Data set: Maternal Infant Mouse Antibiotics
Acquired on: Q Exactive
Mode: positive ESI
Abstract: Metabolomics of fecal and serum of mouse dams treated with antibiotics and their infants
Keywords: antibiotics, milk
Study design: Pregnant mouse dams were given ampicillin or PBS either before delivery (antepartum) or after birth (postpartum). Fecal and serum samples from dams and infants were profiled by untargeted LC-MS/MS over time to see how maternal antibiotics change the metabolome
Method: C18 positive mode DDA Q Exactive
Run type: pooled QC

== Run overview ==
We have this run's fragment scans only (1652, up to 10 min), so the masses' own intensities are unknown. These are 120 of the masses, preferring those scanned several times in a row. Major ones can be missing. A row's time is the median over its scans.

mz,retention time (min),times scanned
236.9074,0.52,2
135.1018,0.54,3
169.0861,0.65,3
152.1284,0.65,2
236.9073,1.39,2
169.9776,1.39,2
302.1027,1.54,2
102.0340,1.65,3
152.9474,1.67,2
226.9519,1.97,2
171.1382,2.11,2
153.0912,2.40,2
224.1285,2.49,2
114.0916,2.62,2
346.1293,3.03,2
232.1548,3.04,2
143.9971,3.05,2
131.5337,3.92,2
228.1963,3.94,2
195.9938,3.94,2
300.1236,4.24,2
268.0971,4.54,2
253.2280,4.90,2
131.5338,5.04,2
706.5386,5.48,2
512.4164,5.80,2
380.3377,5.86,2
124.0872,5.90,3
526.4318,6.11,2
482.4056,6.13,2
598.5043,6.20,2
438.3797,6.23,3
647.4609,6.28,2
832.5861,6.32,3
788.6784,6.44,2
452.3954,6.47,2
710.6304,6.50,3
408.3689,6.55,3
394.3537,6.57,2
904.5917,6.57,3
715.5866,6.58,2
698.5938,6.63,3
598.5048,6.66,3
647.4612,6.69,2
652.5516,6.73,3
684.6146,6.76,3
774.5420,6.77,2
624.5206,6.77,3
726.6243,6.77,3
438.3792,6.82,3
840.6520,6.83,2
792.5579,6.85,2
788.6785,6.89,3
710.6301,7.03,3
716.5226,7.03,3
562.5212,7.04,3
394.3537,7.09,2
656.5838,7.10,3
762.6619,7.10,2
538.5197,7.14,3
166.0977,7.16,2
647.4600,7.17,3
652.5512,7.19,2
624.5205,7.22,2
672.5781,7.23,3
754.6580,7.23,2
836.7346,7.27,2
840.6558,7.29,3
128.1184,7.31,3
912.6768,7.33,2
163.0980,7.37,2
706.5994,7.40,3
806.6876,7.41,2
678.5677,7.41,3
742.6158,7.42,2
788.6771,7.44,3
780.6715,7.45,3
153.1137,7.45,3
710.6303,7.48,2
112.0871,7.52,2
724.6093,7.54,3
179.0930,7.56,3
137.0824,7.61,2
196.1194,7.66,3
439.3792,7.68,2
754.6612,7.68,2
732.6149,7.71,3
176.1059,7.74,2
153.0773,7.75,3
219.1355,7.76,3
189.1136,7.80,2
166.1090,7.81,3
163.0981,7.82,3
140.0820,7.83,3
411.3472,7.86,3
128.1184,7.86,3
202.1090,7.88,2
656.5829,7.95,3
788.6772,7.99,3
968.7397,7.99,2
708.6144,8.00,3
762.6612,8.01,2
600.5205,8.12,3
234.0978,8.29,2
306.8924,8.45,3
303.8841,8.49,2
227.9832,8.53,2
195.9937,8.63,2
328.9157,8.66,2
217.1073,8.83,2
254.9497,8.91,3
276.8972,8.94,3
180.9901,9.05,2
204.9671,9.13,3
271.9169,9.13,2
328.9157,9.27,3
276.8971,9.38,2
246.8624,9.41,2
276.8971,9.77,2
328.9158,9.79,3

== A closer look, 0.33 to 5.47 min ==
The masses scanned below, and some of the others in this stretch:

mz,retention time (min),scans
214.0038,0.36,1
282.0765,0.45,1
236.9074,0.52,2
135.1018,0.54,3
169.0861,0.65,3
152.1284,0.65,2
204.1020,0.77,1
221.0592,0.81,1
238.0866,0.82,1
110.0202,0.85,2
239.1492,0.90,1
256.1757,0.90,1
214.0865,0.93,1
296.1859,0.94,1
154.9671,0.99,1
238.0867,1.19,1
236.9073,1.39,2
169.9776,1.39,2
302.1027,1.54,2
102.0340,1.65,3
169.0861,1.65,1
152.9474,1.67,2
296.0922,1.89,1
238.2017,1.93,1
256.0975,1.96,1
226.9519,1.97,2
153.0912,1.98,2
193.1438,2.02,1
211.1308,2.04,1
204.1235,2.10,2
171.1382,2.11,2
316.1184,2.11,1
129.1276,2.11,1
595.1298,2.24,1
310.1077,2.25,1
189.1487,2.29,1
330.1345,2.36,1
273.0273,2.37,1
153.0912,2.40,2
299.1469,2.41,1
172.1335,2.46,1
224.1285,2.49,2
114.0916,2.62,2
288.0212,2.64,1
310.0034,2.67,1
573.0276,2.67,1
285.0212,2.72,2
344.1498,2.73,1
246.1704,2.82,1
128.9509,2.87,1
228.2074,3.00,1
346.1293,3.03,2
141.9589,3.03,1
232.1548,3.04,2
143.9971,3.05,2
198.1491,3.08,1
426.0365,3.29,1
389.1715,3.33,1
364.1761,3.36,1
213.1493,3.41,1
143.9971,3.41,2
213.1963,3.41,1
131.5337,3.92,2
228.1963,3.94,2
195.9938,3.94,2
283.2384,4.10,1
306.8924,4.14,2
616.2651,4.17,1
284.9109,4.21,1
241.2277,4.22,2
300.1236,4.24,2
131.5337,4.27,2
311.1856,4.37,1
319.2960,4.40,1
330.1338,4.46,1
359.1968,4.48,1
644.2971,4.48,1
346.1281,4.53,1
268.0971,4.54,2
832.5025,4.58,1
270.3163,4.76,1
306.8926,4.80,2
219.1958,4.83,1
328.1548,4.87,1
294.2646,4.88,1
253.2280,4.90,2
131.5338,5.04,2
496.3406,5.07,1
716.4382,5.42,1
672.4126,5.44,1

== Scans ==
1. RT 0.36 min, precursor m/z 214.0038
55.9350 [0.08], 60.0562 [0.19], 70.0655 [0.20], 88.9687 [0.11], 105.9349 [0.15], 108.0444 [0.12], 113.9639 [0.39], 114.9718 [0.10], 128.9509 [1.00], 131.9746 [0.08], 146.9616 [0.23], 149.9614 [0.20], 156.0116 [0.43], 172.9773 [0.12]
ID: Reads as inorganic or metal-containing ion. Estimated probability 0.80.

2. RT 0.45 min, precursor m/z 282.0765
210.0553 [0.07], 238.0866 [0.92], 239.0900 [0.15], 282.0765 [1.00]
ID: Ion formula C16H12NO4+; adduct and structure open. Estimated probability 0.98.
Peak formulas, by exact mass:
210.0553: C13H8NO2+
238.0866: C15H12NO2+
282.0765: C16H12NO4+ (precursor)

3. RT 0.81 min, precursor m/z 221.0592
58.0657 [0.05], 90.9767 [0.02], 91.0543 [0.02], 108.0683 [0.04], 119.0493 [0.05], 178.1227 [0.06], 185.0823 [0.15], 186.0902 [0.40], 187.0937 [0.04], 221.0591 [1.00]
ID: C10H10ClN4+; most likely C10H9ClN4 as [M+H]+. No structure assigned. Estimated probability 0.92.
Peak formulas, by exact mass:
91.0543: C7H7+
185.0823: C10H9N4+
186.0902: C10H10N4+•
221.0591: C10H10ClN4+ (precursor)
Possible structures for C10H9ClN4 [M+H]+ (probability):
4-N-(5-chloropyrimidin-2-yl)benzene-1,4-diamine, Nc1ccc(Nc2ncc(Cl)cn2)cc1: 0.27
Nc1ccc(Nc2nccc(Cl)n2)cc1 (in silico): 0.12
4-N-(6-chloropyridazin-3-yl)benzene-1,4-diamine, Nc1ccc(Nc2ccc(Cl)nn2)cc1: 0.03
something else: 0.58

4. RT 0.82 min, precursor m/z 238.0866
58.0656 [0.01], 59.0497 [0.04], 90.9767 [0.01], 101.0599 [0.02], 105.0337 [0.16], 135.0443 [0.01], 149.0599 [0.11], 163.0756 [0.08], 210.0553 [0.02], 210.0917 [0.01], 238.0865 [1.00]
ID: Ion formula C15H12NO2+; adduct and structure open. Estimated probability 0.99.
Peak formulas, by exact mass:
105.0337: C7H5O+
135.0443: C8H7O2+
149.0599: C9H9O2+
210.0553: C13H8NO2+
210.0917: C14H12NO+
238.0865: C15H12NO2+ (precursor)

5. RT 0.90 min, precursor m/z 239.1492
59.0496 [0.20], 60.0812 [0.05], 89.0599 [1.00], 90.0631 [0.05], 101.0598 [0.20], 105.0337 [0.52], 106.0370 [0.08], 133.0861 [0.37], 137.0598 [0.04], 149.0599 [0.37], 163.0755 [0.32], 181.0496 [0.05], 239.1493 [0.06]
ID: C10H23O6+; most likely C10H22O6 as [M+H]+. No structure assigned. Estimated probability 0.95.
Peak formulas, by exact mass:
59.0496: C3H7O+
89.0599: C4H9O2+
101.0598: C5H9O2+
105.0337: C7H5O+
133.0861: C6H13O3+
137.0598: C8H9O2+
239.1493: C10H23O6+ (precursor)

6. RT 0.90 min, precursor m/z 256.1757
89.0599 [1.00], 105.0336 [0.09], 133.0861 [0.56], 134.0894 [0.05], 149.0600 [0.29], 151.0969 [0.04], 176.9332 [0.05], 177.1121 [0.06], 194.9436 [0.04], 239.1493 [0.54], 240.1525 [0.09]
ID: Appears at about the same time as scan 5, and the two masses fit one molecule, C10H22O6, as [M+H]+ there and [M+NH4]+ here. Likely pentaethylene glycol, OCCOCCOCCOCCOCCO (C10H22O6, [M+NH4]+). Estimated probability 0.88. Likely class: Organooxygen compounds.
Peak formulas, by exact mass:
89.0599: C4H9O2+ (piece *CCOCCO)
105.0336: C7H5O+
133.0861: C6H13O3+ (piece *CCOCCOCCO)
151.0969: C6H15O4+ (piece *OCCOCCOCCO)
177.1121: C8H17O4+ (piece *CCOCCOCCOCCO)
239.1493: C10H23O6+
Possible structures for C10H22O6 [M+NH4]+ (probability):
pentaethylene glycol, OCCOCCOCCOCCOCCO: 0.88
something else: 0.12

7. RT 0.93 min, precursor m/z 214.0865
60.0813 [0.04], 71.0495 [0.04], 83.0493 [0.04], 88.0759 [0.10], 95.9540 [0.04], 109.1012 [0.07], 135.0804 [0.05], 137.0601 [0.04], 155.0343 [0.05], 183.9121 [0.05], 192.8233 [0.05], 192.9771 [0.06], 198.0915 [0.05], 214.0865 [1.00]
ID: Best ion formula, uncertain: C13H12NO2+. Another ion of the same compound would help confirm this.

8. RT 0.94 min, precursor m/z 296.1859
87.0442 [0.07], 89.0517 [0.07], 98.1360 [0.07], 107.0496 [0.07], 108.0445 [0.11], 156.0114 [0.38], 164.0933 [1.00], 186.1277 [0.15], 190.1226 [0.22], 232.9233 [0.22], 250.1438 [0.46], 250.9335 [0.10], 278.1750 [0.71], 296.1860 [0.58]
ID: Best ion formula, uncertain: C16H26NO4+. Estimated probability 0.61.
Peak formulas, by exact mass:
87.0442: C4H7O2+
107.0496: C7H7O+
108.0445: C6H6NO+
186.1277: C13H16N+
190.1226: C12H16NO+
250.1438: C14H20NO3+
278.1750: C16H24NO3+
296.1860: C16H26NO4+ (precursor)

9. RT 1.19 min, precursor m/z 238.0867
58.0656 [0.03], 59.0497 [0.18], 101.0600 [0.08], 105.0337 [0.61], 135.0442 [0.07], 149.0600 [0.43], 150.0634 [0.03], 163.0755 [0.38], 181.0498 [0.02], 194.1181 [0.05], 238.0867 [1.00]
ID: Ion formula C15H12NO2+; adduct and structure open. Estimated probability 0.99.
Peak formulas, by exact mass:
105.0337: C7H5O+
135.0442: C8H7O2+
149.0600: C9H9O2+
238.0867: C15H12NO2+ (precursor)

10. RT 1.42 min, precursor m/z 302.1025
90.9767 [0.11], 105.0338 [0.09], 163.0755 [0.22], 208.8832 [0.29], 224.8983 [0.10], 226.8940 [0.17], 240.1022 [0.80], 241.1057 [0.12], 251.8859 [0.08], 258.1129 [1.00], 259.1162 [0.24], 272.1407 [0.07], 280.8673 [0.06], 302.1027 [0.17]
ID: Best ion formula, uncertain: C16H16NO5+. Estimated probability 0.51.
Peak formulas, by exact mass:
105.0338: C7H5O+
163.0755: C10H11O2+
240.1022: C15H14NO2+
258.1129: C15H16NO3+
302.1027: C16H16NO5+ (precursor)

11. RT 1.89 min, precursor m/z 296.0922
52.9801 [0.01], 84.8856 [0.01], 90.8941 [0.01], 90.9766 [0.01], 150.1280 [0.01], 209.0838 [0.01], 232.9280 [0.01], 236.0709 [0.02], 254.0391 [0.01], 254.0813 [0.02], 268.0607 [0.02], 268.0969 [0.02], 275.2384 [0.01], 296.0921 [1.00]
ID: Ion formula C17H14NO4+; adduct and structure open. Estimated probability 0.90.
Peak formulas, by exact mass:
209.0838: C14H11NO+•
236.0709: C15H10NO2+
254.0813: C15H12NO3+
268.0607: C15H10NO4+
268.0969: C16H14NO3+
296.0921: C17H14NO4+ (precursor)

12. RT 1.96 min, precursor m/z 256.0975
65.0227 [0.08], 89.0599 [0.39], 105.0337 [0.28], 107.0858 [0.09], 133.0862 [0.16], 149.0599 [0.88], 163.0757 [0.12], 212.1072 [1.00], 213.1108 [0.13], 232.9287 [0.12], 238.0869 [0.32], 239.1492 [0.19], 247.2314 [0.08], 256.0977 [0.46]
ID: C15H14NO3+ fits the precursor's mass; [M+H]+ of C15H13NO3. Structure not assigned.
Peak formulas, by exact mass:
65.0227: CH5O3+
105.0337: C7H5O+
149.0599: C9H9O2+
163.0757: C10H11O2+
212.1072: C14H14NO+
238.0869: C15H12NO2+
256.0977: C15H14NO3+ (precursor)

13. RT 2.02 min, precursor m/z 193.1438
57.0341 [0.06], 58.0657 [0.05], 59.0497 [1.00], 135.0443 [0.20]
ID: C9H21O4+; most likely C9H20O4 as [M+H]+. No structure assigned. Estimated probability 0.99. Likely class: Organooxygen compounds.
Peak formulas, by exact mass:
57.0341: C3H5O+
59.0497: C3H7O+
Possible structures for C9H20O4 [M+H]+ (probability):
2-[2-(2-hydroxypropoxy)propoxy]propan-1-ol, CC(O)COC(C)COC(C)CO: 0.34
3-[3-(3-hydroxypropoxy)propoxy]propan-1-ol, OCCCOCCCOCCCO: 0.28
1-[2-(2-hydroxypropoxy)propoxy]propan-2-ol, CC(O)COCC(C)OCC(C)O: 0.05
something else: 0.33

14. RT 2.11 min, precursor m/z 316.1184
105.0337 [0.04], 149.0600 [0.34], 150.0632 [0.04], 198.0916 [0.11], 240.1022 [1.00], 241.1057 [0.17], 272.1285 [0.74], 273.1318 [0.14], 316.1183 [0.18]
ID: C17H18NO5+; most likely C17H17NO5 as [M+H]+. No structure assigned. Estimated probability 0.88.
Peak formulas, by exact mass:
105.0337: C7H5O+
149.0600: C9H9O2+
198.0916: C13H12NO+
240.1022: C15H14NO2+
272.1285: C16H18NO3+
316.1183: C17H18NO5+ (precursor)

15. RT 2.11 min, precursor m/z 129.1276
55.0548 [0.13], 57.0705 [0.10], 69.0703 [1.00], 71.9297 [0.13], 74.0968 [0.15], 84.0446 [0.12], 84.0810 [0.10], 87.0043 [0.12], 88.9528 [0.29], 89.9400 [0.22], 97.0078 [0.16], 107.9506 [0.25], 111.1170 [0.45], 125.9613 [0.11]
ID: C8H17O+; most likely C8H16O as [M+H]+. No structure assigned. Estimated probability 0.91.
Peak formulas, by exact mass:
55.0548: C4H7+
57.0705: C4H9+
69.0703: C5H9+
111.1170: C8H15+

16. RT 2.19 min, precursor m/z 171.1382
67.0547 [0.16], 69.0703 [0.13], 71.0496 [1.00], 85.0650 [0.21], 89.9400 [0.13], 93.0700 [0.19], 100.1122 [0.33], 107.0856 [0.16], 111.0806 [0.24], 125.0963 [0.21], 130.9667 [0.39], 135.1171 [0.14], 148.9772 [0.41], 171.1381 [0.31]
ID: C10H19O2+; most likely C10H18O2 as [M+H]+. No structure assigned. Estimated probability 0.94.
Peak formulas, by exact mass:
67.0547: C5H7+
69.0703: C5H9+
71.0496: C4H7O+
85.0650: C5H9O+
93.0700: C7H9+
107.0856: C8H11+
111.0806: C7H11O+
125.0963: C8H13O+
135.1171: C10H15+
171.1381: C10H19O2+ (precursor)

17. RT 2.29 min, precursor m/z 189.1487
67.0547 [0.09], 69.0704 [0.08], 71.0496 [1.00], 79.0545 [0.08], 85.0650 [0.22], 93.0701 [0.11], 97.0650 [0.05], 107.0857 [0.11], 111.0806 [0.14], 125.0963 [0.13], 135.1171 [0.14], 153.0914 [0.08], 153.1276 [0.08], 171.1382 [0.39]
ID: C10H21O3+; most likely C10H20O3 as [M+H]+. No structure assigned. Estimated probability 0.97.
Peak formulas, by exact mass:
67.0547: C5H7+
69.0704: C5H9+
71.0496: C4H7O+
79.0545: C6H7+
85.0650: C5H9O+
93.0701: C7H9+
97.0650: C6H9O+
107.0857: C8H11+
111.0806: C7H11O+
125.0963: C8H13O+
135.1171: C10H15+
153.1276: C10H17O+
171.1382: C10H19O2+
Possible structures for C10H20O3 [M+H]+ (probability):
10-Hydroxydecanoic acid, O=C(O)CCCCCCCCCO: 0.06
2,6-Dimethyl-7-octene-2,3,6-triol, C=CC(C)(O)CCC(O)C(C)(C)O: 0.04
something else: 0.90

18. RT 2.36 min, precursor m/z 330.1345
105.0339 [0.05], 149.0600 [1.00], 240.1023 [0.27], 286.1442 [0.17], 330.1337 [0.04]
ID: Best ion formula, uncertain: C18H20NO5+. Estimated probability 0.78.
Peak formulas, by exact mass:
105.0339: C7H5O+
149.0600: C9H9O2+
240.1023: C15H14NO2+
286.1442: C17H20NO3+
330.1337: C18H20NO5+ (precursor)

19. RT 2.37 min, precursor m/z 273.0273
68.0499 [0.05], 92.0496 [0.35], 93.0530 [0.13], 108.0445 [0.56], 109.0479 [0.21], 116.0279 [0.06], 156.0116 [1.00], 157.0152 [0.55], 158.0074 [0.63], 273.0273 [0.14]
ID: Fragments with one fitting formula: 108.0445 C6H6NO+, 92.0496 C6H6N+.

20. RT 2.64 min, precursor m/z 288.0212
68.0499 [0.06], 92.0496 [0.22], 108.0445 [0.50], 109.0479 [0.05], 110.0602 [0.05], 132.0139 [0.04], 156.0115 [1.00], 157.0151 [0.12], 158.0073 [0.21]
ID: [M+H]+ of C10H10ClN3O3S; best candidate, uncertain: Cc1onc(NS(=O)(=O)c2ccc(N)cc2)c1Cl. Estimated probability 0.67.
Peak formulas, by exact mass:
68.0499: C4H6N+
92.0496: C6H6N+
108.0445: C6H6NO+
110.0602: C6H8NO+
156.0115: C6H6NO2S+
Possible structures for C10H10ClN3O3S [M+H]+ (probability):
Cc1onc(NS(=O)(=O)c2ccc(N)cc2)c1Cl: 0.67
something else: 0.33

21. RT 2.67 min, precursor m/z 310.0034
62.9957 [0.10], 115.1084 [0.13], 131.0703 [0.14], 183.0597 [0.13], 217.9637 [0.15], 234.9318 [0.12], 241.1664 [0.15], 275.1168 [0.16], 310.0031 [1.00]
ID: Comes out with scan 20, and the two masses fit one molecule, C10H10ClN3O3S, as [M+H]+ there and [M+Na]+ here. The ion is then C10H10ClN3NaO3S+.

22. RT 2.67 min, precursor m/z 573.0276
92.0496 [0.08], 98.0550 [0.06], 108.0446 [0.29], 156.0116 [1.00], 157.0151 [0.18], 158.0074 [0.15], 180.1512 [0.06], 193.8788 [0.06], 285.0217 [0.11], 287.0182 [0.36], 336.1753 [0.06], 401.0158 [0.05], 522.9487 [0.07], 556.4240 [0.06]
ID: Fragments with one fitting formula: 108.0446 C6H6NO+, 92.0496 C6H6N+.

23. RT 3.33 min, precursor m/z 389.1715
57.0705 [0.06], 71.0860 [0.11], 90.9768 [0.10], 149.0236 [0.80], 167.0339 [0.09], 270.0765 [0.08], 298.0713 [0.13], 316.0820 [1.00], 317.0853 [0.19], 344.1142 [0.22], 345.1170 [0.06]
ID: Ranked ion formulas (unconfirmed): C20H25N2O6+ 0.72. Top candidate: [M+H]+ of C20H24N2O6. If C20H25N2O6+: peaks explained: 344.1142 C18H18NO6+, 316.0820 C16H14NO6+, 270.0765 C15H12NO4+, 167.0339 C8H7O4+, 149.0236 C8H5O3+, 71.0860 C5H11+, 57.0705 C4H9+. Losses from the precursor: C2H7N to 344.1142.

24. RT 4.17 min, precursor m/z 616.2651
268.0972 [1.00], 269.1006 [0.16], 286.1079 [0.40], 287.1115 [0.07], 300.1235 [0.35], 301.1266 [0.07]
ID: Best ion formula, uncertain: C34H38N3O8+. Another ion of the same compound would help confirm this. Estimated probability 0.73.
Peak formulas, by exact mass:
268.0972: C16H14NO3+
286.1079: C16H16NO4+
300.1235: C17H18NO4+

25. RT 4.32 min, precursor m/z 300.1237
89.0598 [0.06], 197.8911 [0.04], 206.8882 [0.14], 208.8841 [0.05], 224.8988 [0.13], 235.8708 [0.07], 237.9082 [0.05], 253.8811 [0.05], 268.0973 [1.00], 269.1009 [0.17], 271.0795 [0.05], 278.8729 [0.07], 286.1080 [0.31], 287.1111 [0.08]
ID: C17H18NO4+; most likely C17H17NO4 as [M+H]+. No structure assigned. Estimated probability 0.77.
Peak formulas, by exact mass:
268.0973: C16H14NO3+
286.1080: C16H16NO4+

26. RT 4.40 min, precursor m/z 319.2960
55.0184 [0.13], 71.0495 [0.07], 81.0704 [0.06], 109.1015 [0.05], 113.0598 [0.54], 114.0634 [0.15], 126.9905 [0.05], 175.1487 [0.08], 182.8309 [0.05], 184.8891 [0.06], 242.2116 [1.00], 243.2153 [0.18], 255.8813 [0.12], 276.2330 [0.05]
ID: Best ion formula, uncertain: C17H39N2O3+. Another ion of the same compound would help confirm this. Estimated probability 0.63.
Peak formulas, by exact mass:
55.0184: C3H3O+
71.0495: C4H7O+
81.0704: C6H9+
109.1015: C8H13+
113.0598: C6H9O2+
175.1487: C13H19+
242.2116: C14H28NO2+

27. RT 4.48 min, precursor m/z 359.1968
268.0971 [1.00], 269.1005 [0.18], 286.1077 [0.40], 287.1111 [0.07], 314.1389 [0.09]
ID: Best ion formula, uncertain: C20H27N2O4+. Much of the strong signal is not assigned to this ion.

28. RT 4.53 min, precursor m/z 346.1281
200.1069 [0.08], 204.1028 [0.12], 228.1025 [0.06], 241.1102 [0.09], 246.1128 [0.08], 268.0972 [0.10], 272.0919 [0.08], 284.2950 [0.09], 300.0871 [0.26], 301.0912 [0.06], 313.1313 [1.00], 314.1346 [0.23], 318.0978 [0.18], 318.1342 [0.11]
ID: Ranked ion formulas (unconfirmed): C18H20NO6+ 0.25. Losses from the precursor: CO to 318.1342, C2H4 to 318.0978, C2H6O to 300.0871.

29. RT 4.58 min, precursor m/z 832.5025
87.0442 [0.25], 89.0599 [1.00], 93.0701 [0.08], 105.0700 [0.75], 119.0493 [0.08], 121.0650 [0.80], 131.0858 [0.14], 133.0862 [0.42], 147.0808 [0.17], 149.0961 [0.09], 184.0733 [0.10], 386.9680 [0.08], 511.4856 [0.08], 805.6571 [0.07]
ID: Fragments with one fitting formula: 149.0961 C10H13O+, 133.0862 C6H13O3+, 131.0858 C10H11+, 121.0650 C8H9O+, 105.0700 C8H9+, 93.0701 C7H9+, 89.0599 C4H9O2+, 87.0442 C4H7O2+.

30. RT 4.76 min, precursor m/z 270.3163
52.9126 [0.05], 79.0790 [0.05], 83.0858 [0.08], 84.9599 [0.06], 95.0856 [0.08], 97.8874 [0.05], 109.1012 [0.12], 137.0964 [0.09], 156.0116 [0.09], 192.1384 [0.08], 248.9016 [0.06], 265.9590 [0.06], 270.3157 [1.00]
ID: Best ion formula, uncertain: C18H40N+. Possibly formed in the source.

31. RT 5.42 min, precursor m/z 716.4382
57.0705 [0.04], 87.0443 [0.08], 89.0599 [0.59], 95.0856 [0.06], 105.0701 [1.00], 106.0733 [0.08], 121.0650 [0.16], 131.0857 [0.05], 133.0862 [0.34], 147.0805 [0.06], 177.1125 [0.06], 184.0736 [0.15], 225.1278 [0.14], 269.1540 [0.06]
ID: Best ion formula, uncertain: C40H62NO10+. Estimated probability 0.57.
Peak formulas, by exact mass:
57.0705: C4H9+
87.0443: C4H7O2+
95.0856: C7H11+
105.0701: C8H9+
121.0650: C8H9O+
131.0857: C10H11+
147.0805: C10H11O+
225.1278: C16H17O+
269.1540: C18H21O2+

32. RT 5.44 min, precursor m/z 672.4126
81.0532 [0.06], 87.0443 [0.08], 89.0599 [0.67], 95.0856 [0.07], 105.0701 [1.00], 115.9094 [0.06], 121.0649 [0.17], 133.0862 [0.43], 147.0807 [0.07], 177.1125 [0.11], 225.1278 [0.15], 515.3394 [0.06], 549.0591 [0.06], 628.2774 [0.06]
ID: Ranked ion formulas (unconfirmed): C38H58NO9+ 0.17. Fragments with one fitting formula: 133.0862 C6H13O3+, 121.0649 C8H9O+, 105.0701 C8H9+, 95.0856 C7H11+, 89.0599 C4H9O2+, 87.0443 C4H7O2+.

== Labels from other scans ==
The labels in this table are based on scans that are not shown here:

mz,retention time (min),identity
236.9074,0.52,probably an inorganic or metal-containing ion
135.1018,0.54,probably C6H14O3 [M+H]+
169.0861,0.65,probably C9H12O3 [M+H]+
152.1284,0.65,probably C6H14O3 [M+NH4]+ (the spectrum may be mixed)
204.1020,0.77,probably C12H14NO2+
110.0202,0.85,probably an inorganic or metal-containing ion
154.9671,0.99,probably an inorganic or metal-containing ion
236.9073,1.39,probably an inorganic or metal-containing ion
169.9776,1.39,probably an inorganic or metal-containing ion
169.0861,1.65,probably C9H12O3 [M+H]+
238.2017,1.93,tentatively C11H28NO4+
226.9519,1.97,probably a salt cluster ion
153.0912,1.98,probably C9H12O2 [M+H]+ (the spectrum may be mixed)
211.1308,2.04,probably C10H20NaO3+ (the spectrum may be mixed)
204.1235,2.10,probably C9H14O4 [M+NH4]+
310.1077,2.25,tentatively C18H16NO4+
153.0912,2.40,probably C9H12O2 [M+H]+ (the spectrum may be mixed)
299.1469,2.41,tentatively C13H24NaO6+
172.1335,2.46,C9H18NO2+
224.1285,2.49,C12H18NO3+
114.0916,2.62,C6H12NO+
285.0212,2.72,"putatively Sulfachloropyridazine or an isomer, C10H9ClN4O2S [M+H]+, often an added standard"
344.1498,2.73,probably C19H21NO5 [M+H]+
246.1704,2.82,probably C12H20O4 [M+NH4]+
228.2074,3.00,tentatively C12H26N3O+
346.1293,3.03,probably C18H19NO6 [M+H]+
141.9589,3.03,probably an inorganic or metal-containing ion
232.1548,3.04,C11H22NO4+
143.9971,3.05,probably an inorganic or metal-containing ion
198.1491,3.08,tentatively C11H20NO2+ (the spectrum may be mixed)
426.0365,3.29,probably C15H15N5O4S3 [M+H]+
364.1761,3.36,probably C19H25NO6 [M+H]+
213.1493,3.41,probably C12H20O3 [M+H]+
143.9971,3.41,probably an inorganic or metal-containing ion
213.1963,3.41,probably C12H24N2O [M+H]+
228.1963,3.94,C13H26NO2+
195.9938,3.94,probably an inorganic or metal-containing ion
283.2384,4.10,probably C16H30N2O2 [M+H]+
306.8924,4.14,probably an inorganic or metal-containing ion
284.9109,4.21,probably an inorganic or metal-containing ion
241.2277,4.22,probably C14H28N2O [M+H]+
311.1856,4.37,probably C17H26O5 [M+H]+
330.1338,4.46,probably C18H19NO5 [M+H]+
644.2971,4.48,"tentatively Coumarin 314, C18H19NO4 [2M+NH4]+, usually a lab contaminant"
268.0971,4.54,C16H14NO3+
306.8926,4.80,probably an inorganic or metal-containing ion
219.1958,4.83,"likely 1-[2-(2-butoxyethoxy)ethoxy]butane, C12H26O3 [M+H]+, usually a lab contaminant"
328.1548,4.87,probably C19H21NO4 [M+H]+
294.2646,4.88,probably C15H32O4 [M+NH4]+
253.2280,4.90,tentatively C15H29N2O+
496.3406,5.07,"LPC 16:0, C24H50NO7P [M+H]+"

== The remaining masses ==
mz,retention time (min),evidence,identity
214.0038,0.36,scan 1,probably an inorganic or metal-containing ion
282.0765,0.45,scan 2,C16H12NO4+
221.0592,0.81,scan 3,probably C10H9ClN4 [M+H]+
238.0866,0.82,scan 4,C15H12NO2+
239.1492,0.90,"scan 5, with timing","probably [M+H]+ of the molecule that gives 256.1757 (likely pentaethylene glycol), usually a lab contaminant"
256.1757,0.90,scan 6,"likely pentaethylene glycol, C10H22O6 [M+NH4]+, usually a lab contaminant"
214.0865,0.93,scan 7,tentatively C13H12NO2+
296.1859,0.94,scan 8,tentatively C16H26NO4+
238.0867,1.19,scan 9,C15H12NO2+
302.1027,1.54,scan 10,tentatively C16H16NO5+
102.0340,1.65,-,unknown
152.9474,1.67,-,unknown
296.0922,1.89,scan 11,C17H14NO4+
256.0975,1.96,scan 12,probably C15H13NO3 [M+H]+
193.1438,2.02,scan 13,probably C9H20O4 [M+H]+
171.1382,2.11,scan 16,probably C10H18O2 [M+H]+
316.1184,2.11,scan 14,probably C17H17NO5 [M+H]+
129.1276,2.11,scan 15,probably C8H16O [M+H]+
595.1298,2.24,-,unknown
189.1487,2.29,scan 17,probably C10H20O3 [M+H]+
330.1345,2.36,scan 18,tentatively C18H20NO5+
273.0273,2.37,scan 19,unknown
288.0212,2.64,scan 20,"tentatively Cc1onc(NS(=O)(=O)c2ccc(N)cc2)c1Cl, C10H10ClN3O3S [M+H]+, often an added standard"
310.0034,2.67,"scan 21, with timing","probably [M+Na]+ of the molecule that gives 288.0212 (tentatively Cc1onc(NS(=O)(=O)c2ccc(N)cc2)c1Cl), often an added standard"
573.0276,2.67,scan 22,unknown
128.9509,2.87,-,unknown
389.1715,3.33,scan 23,unknown
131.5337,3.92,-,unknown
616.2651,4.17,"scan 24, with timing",probably [2M+NH4]+ of the molecule that gives 300.1236 (C17H17NO4)
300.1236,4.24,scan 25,probably C17H17NO4 [M+H]+
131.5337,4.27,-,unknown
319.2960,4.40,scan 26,tentatively C17H39N2O3+
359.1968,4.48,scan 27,tentatively C20H27N2O4+ (the spectrum may be mixed)
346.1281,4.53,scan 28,unknown
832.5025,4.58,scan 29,unknown
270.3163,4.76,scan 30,tentatively C18H40N+
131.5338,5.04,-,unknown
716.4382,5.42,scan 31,tentatively C40H62NO10+
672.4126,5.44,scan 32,unknown

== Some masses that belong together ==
- At 0.90 min, 2 masses probably come from one molecule, likely pentaethylene glycol (C10H22O6), usually a lab contaminant: 256.1757 [M+NH4]+ and 239.1492 [M+H]+.
- At 2.64 min, 2 masses probably come from one molecule, tentatively Cc1onc(NS(=O)(=O)c2ccc(N)cc2)c1Cl (C10H10ClN3O3S), often an added standard: 288.0212 [M+H]+ and 310.0034 [M+Na]+.
- At 4.24 min, 2 masses probably come from one molecule, C17H17NO4: 300.1236 [M+H]+ and 616.2651 [2M+NH4]+.